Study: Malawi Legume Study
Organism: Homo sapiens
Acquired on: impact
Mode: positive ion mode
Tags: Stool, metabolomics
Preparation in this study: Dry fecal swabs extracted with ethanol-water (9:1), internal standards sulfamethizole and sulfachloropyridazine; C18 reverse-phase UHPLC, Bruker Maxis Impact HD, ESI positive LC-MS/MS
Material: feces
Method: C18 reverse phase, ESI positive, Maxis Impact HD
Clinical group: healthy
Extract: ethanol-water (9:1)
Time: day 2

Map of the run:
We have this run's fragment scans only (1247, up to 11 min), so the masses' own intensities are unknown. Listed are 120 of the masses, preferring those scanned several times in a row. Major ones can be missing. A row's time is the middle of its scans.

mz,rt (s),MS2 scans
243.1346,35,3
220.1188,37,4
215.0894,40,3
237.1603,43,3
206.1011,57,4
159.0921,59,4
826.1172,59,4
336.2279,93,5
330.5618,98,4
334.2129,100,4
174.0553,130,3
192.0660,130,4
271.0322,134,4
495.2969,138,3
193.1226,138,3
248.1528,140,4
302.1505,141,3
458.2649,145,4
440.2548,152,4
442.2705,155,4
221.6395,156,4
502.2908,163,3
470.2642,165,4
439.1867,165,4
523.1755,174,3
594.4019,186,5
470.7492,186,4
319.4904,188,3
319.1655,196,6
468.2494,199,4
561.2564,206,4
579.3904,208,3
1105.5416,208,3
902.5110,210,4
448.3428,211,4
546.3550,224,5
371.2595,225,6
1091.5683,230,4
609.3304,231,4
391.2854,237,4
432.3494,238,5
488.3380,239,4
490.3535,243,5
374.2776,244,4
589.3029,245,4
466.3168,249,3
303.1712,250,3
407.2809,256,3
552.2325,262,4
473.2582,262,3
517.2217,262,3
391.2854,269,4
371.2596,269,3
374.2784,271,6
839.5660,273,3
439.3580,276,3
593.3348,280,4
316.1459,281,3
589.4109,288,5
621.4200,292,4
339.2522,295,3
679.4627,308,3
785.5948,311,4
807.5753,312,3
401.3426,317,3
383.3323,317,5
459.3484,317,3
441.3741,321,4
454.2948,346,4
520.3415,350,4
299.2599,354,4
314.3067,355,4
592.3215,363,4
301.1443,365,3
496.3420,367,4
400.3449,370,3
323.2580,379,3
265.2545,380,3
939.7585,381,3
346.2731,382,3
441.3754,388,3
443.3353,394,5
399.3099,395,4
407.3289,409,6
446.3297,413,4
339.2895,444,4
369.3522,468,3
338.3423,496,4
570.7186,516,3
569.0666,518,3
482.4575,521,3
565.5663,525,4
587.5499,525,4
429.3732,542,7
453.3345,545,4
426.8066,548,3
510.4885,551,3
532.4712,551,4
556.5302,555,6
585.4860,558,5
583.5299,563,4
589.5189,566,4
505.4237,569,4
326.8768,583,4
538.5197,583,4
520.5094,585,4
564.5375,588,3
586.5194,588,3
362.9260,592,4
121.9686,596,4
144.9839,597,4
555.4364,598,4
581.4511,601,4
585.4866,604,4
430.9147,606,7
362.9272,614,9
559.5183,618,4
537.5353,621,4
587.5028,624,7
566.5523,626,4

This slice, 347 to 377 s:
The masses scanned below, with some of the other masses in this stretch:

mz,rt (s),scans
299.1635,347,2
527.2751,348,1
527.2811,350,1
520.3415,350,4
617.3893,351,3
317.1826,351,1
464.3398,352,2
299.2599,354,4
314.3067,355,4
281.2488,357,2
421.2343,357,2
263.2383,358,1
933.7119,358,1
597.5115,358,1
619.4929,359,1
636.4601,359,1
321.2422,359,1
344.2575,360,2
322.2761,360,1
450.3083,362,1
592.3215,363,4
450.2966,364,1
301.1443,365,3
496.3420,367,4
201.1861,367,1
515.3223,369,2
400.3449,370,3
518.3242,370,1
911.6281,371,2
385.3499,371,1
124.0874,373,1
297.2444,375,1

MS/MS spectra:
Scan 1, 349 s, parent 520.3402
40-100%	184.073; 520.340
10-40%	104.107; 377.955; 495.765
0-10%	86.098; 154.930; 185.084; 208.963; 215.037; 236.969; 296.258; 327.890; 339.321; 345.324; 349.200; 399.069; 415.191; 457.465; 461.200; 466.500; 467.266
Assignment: LPC 18:2, C26H50NO7P, [M+H]+; lysophosphatidylcholine by its class-specific fragments. The chain is known only by its carbons and double bonds.
Peak formulas, by exact mass: 520.340 = precursor; 296.258 = C18H34NO2+; 185.084 = C12H11NO+•; 184.073 = C5H15NO4P+; 104.107 = C5H14NO+

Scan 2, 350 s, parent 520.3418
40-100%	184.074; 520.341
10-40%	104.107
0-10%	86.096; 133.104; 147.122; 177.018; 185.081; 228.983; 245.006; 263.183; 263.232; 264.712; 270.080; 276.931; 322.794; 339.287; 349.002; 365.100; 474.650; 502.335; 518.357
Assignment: Fragments are those of a lysophosphatidylcholine. Mass fits LPC 18:2, C26H50NO7P, as [M+H]+. The chain is known only by its carbons and double bonds.
Peak formulas, by exact mass: 520.341 = precursor; 185.081 = C9H13O4+; 184.074 = C5H15NO4P+; 104.107 = C5H14NO+; 86.096 = C5H12N+

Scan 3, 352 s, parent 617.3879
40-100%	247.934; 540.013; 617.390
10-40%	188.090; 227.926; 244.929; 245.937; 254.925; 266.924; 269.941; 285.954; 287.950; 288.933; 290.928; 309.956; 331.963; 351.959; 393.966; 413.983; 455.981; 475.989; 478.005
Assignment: Best ion formula, uncertain: C30H58NaO11+. The call may need more than this one scan. Much of the strong signal is not assigned to this ion.

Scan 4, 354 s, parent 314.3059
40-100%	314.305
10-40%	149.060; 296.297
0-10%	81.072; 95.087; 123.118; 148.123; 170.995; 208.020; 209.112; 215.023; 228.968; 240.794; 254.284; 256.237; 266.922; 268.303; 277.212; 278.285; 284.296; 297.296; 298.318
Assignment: Ion formula C19H40NO2+; adduct and structure open.

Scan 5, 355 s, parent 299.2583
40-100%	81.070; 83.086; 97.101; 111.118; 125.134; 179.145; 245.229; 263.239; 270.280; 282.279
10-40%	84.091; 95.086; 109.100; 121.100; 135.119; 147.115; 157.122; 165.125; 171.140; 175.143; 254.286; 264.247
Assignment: Ion formula C18H35O3+; adduct and structure open. Much of the strong signal is not assigned to this ion.

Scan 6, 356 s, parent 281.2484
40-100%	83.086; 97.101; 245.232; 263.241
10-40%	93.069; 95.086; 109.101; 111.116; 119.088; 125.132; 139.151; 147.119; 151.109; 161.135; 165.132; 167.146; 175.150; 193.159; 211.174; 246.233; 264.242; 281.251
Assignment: Ion formula C18H33O2+; adduct and structure open. This scan alone may not settle the call.

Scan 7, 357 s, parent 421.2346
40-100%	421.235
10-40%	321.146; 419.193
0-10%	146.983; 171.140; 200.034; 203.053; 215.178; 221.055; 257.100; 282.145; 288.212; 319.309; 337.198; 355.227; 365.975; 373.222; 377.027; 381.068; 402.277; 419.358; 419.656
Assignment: Best ion formula, uncertain: C18H39NaO7P+.

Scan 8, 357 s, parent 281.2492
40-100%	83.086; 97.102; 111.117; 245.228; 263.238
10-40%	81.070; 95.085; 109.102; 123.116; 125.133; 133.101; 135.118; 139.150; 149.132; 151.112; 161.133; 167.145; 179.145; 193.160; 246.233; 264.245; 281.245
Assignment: Ion formula C18H33O2+; adduct and structure open. Estimated probability 1.00.
Peak formulas, by exact mass: 281.245 = precursor; 263.238 = C18H31O+ (loss of H2O); 245.228 = C18H29+ (loss of 2 H2O); 193.160 = C13H21O+ (loss of C5H12O); 167.145 = C11H19O+; 151.112 = C10H15O+; 149.132 = C11H17+; 135.118 = C10H15+; 133.101 = C10H13+; 125.133 = C9H17+; 123.116 = C9H15+; 111.117 = C8H15+; 109.102 = C8H13+; 97.102 = C7H13+; 95.085 = C7H11+; 83.086 = C6H11+; 81.070 = C6H9+

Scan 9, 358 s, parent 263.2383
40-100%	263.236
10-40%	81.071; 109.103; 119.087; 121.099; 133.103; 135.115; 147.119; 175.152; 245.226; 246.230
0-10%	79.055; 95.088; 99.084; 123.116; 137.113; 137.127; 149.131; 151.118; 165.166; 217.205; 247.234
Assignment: Ion formula C18H31O+; adduct and structure open. This scan alone may not settle the call.

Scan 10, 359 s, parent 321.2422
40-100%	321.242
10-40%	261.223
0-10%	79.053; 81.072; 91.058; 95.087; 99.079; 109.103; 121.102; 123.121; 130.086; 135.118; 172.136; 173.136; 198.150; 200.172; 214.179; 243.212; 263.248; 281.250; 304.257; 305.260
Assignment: Ion formula C20H33O3+; adduct and structure open.

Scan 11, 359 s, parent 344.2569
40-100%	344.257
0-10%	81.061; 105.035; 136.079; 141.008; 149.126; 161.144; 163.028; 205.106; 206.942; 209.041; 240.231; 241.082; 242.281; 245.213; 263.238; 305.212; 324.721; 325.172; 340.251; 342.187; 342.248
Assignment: Ion formula C20H35NNaO2+; adduct and structure open. Another ion of the same compound would help confirm this.

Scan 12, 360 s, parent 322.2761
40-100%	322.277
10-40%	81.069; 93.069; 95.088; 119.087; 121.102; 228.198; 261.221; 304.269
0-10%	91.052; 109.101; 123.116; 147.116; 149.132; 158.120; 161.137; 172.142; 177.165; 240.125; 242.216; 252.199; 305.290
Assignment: Ion formula C20H36NO2+; adduct and structure open.

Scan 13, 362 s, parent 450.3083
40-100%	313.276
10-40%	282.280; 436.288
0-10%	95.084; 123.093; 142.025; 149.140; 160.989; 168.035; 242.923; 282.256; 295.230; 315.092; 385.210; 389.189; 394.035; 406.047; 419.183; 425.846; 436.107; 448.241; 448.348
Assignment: Small ions: 149.140 C5H17N4O+, 123.093 C7H11N2+.

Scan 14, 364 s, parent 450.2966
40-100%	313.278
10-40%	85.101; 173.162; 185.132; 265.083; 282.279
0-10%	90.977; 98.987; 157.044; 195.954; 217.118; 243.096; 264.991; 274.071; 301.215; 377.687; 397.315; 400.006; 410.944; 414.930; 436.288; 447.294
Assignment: Best ion formula, uncertain: C22H45NO6P+. This scan alone may not settle the call.

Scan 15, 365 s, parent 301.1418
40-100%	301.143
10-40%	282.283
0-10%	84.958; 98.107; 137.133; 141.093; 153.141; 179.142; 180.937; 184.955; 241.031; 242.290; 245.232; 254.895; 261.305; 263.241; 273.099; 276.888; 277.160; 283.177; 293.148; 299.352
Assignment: Best ion formula, uncertain: C16H22NaO4+. This scan alone may not settle the call.

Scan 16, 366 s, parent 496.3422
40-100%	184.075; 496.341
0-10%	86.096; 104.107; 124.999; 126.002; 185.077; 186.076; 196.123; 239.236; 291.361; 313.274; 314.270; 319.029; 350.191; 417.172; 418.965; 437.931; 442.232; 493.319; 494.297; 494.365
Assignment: LPC 16:0, C24H50NO7P, [M+H]+; lysophosphatidylcholine by its class-specific fragments. Branching and the place of the chain on the backbone are not determined.
Peak formulas, by exact mass: 496.341 = precursor; 314.270 = C18H36NO3+; 313.274 = C19H37O3+; 239.236 = C16H31O+; 186.076 = C8H12NO4+; 184.075 = C5H15NO4P+; 124.999 = C2H6O4P+; 104.107 = C5H14NO+; 86.096 = C5H12N+

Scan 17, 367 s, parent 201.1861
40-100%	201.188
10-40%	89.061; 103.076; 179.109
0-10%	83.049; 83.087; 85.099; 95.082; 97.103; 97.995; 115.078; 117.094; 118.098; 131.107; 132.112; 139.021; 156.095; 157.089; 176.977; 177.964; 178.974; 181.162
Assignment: Small ions: 89.061 C4H9O2+, 83.087 C6H11+.

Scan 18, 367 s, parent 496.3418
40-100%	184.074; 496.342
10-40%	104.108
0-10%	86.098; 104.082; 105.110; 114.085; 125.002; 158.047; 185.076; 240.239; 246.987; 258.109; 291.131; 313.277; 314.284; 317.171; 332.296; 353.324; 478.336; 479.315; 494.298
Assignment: [M+H]+ of LPC 16:0, C24H50NO7P (rule-based lipid annotation).
Peak formulas, by exact mass: 496.342 = precursor; 258.109 = C8H21NO6P+; 184.074 = C5H15NO4P+; 104.108 = C5H14NO+

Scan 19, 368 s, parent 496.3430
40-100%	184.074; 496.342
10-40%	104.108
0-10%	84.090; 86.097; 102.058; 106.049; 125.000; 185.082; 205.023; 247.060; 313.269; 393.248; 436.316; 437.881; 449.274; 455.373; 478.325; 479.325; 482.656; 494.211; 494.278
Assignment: Fragments are those of a lysophosphatidylcholine. Mass fits LPC 16:0, C24H50NO7P, as [M+H]+. Branching and the place of the chain on the backbone are not determined.
Peak formulas, by exact mass: 496.342 = precursor; 185.082 = C9H13O4+; 184.074 = C5H15NO4P+; 125.000 = C2H6O4P+; 104.108 = C5H14NO+

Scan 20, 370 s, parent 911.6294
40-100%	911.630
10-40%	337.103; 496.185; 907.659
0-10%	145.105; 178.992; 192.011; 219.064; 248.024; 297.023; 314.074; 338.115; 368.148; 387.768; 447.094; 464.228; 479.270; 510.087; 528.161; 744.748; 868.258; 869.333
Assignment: Best ion formula, uncertain: C45H92NaO16+. Another ion of the same compound would help confirm this.

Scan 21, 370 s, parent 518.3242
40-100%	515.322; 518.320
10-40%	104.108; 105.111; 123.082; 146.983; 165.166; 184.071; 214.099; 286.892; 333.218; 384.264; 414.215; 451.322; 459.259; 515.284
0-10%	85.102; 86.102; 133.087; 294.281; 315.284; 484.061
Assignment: Appears at about the same time as scan 16, and together they fit one molecule, C24H50NO7P, as [M+H]+ there and [M+Na]+ here. So this ion is probably C24H50NNaO7P+.

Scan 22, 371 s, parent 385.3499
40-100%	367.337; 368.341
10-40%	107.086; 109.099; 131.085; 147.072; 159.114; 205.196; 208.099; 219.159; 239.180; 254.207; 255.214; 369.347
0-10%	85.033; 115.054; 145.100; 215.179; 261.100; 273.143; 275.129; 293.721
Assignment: Best ion formula, uncertain: C27H45O+.

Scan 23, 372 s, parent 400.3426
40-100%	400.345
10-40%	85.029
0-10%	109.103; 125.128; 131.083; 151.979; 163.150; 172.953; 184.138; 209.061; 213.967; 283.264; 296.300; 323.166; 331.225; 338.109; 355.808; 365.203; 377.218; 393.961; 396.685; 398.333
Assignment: Ion formula C23H46NO4+; adduct and structure open.

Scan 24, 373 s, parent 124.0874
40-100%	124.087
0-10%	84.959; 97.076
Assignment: C6H10N3+; most likely C6H9N3 as [M+H]+. No structure assigned. This scan alone may not settle the call. Estimated probability 0.86.
Peak formulas, by exact mass: 124.087 = precursor; 97.076 = C5H9N2+ (loss of HCN)
Candidates for C6H9N3 [M+H]+, with the chance of each: 2-amino-4,6-dimethylpyrimidine, Cc1cc(C)nc(N)n1: 0.20; 2-ethanimidoyl-3-iminobutanenitrile, CC(=N)C(C#N)C(C)=N: 0.03; not listed: 0.77

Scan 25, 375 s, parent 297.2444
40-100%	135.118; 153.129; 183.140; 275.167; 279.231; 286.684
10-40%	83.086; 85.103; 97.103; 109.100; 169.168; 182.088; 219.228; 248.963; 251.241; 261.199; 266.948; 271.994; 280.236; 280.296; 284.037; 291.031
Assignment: Best ion formula, uncertain: C18H33O3+. Much of the strong signal is not assigned to this ion.

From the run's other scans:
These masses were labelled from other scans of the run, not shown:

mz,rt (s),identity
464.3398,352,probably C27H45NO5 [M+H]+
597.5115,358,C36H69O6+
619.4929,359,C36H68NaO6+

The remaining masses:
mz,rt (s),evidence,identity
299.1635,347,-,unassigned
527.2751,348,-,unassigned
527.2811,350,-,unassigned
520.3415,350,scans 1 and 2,"LPC 18:2, C26H50NO7P [M+H]+"
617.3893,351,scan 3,tentatively C30H58NaO11+ (the spectrum may be mixed)
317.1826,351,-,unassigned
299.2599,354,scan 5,probably C18H35O3+ (the spectrum may be mixed)
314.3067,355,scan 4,probably C19H40NO2+
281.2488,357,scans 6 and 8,probably C18H33O2+
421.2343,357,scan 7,tentatively C18H39NaO7P+
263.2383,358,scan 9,probably C18H31O+
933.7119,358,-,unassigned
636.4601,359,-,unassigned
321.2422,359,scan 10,probably C20H33O3+
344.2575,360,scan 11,probably C20H35NNaO2+
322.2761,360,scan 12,probably C20H36NO2+
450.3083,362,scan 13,unassigned
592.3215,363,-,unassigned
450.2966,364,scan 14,tentatively C22H45NO6P+
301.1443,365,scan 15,tentatively C16H22NaO4+
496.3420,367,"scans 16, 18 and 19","LPC 16:0, C24H50NO7P [M+H]+"
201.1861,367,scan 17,unassigned
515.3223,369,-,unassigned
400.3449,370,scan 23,probably C23H46NO4+
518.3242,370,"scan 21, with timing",probably [M+Na]+ of the molecule that gives 496.3420 (LPC 16:0)
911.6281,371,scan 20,tentatively C45H92NaO16+
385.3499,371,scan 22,tentatively C27H45O+
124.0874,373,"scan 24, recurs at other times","probably C6H9N3 [M+H]+ (perhaps background, or a peak's tail)"
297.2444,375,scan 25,tentatively C18H33O3+ (the spectrum may be mixed)

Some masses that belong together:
- At 367 s, 2 masses probably come from one molecule, LPC 16:0 (C24H50NO7P): 496.3420 [M+H]+ and 518.3242 [M+Na]+.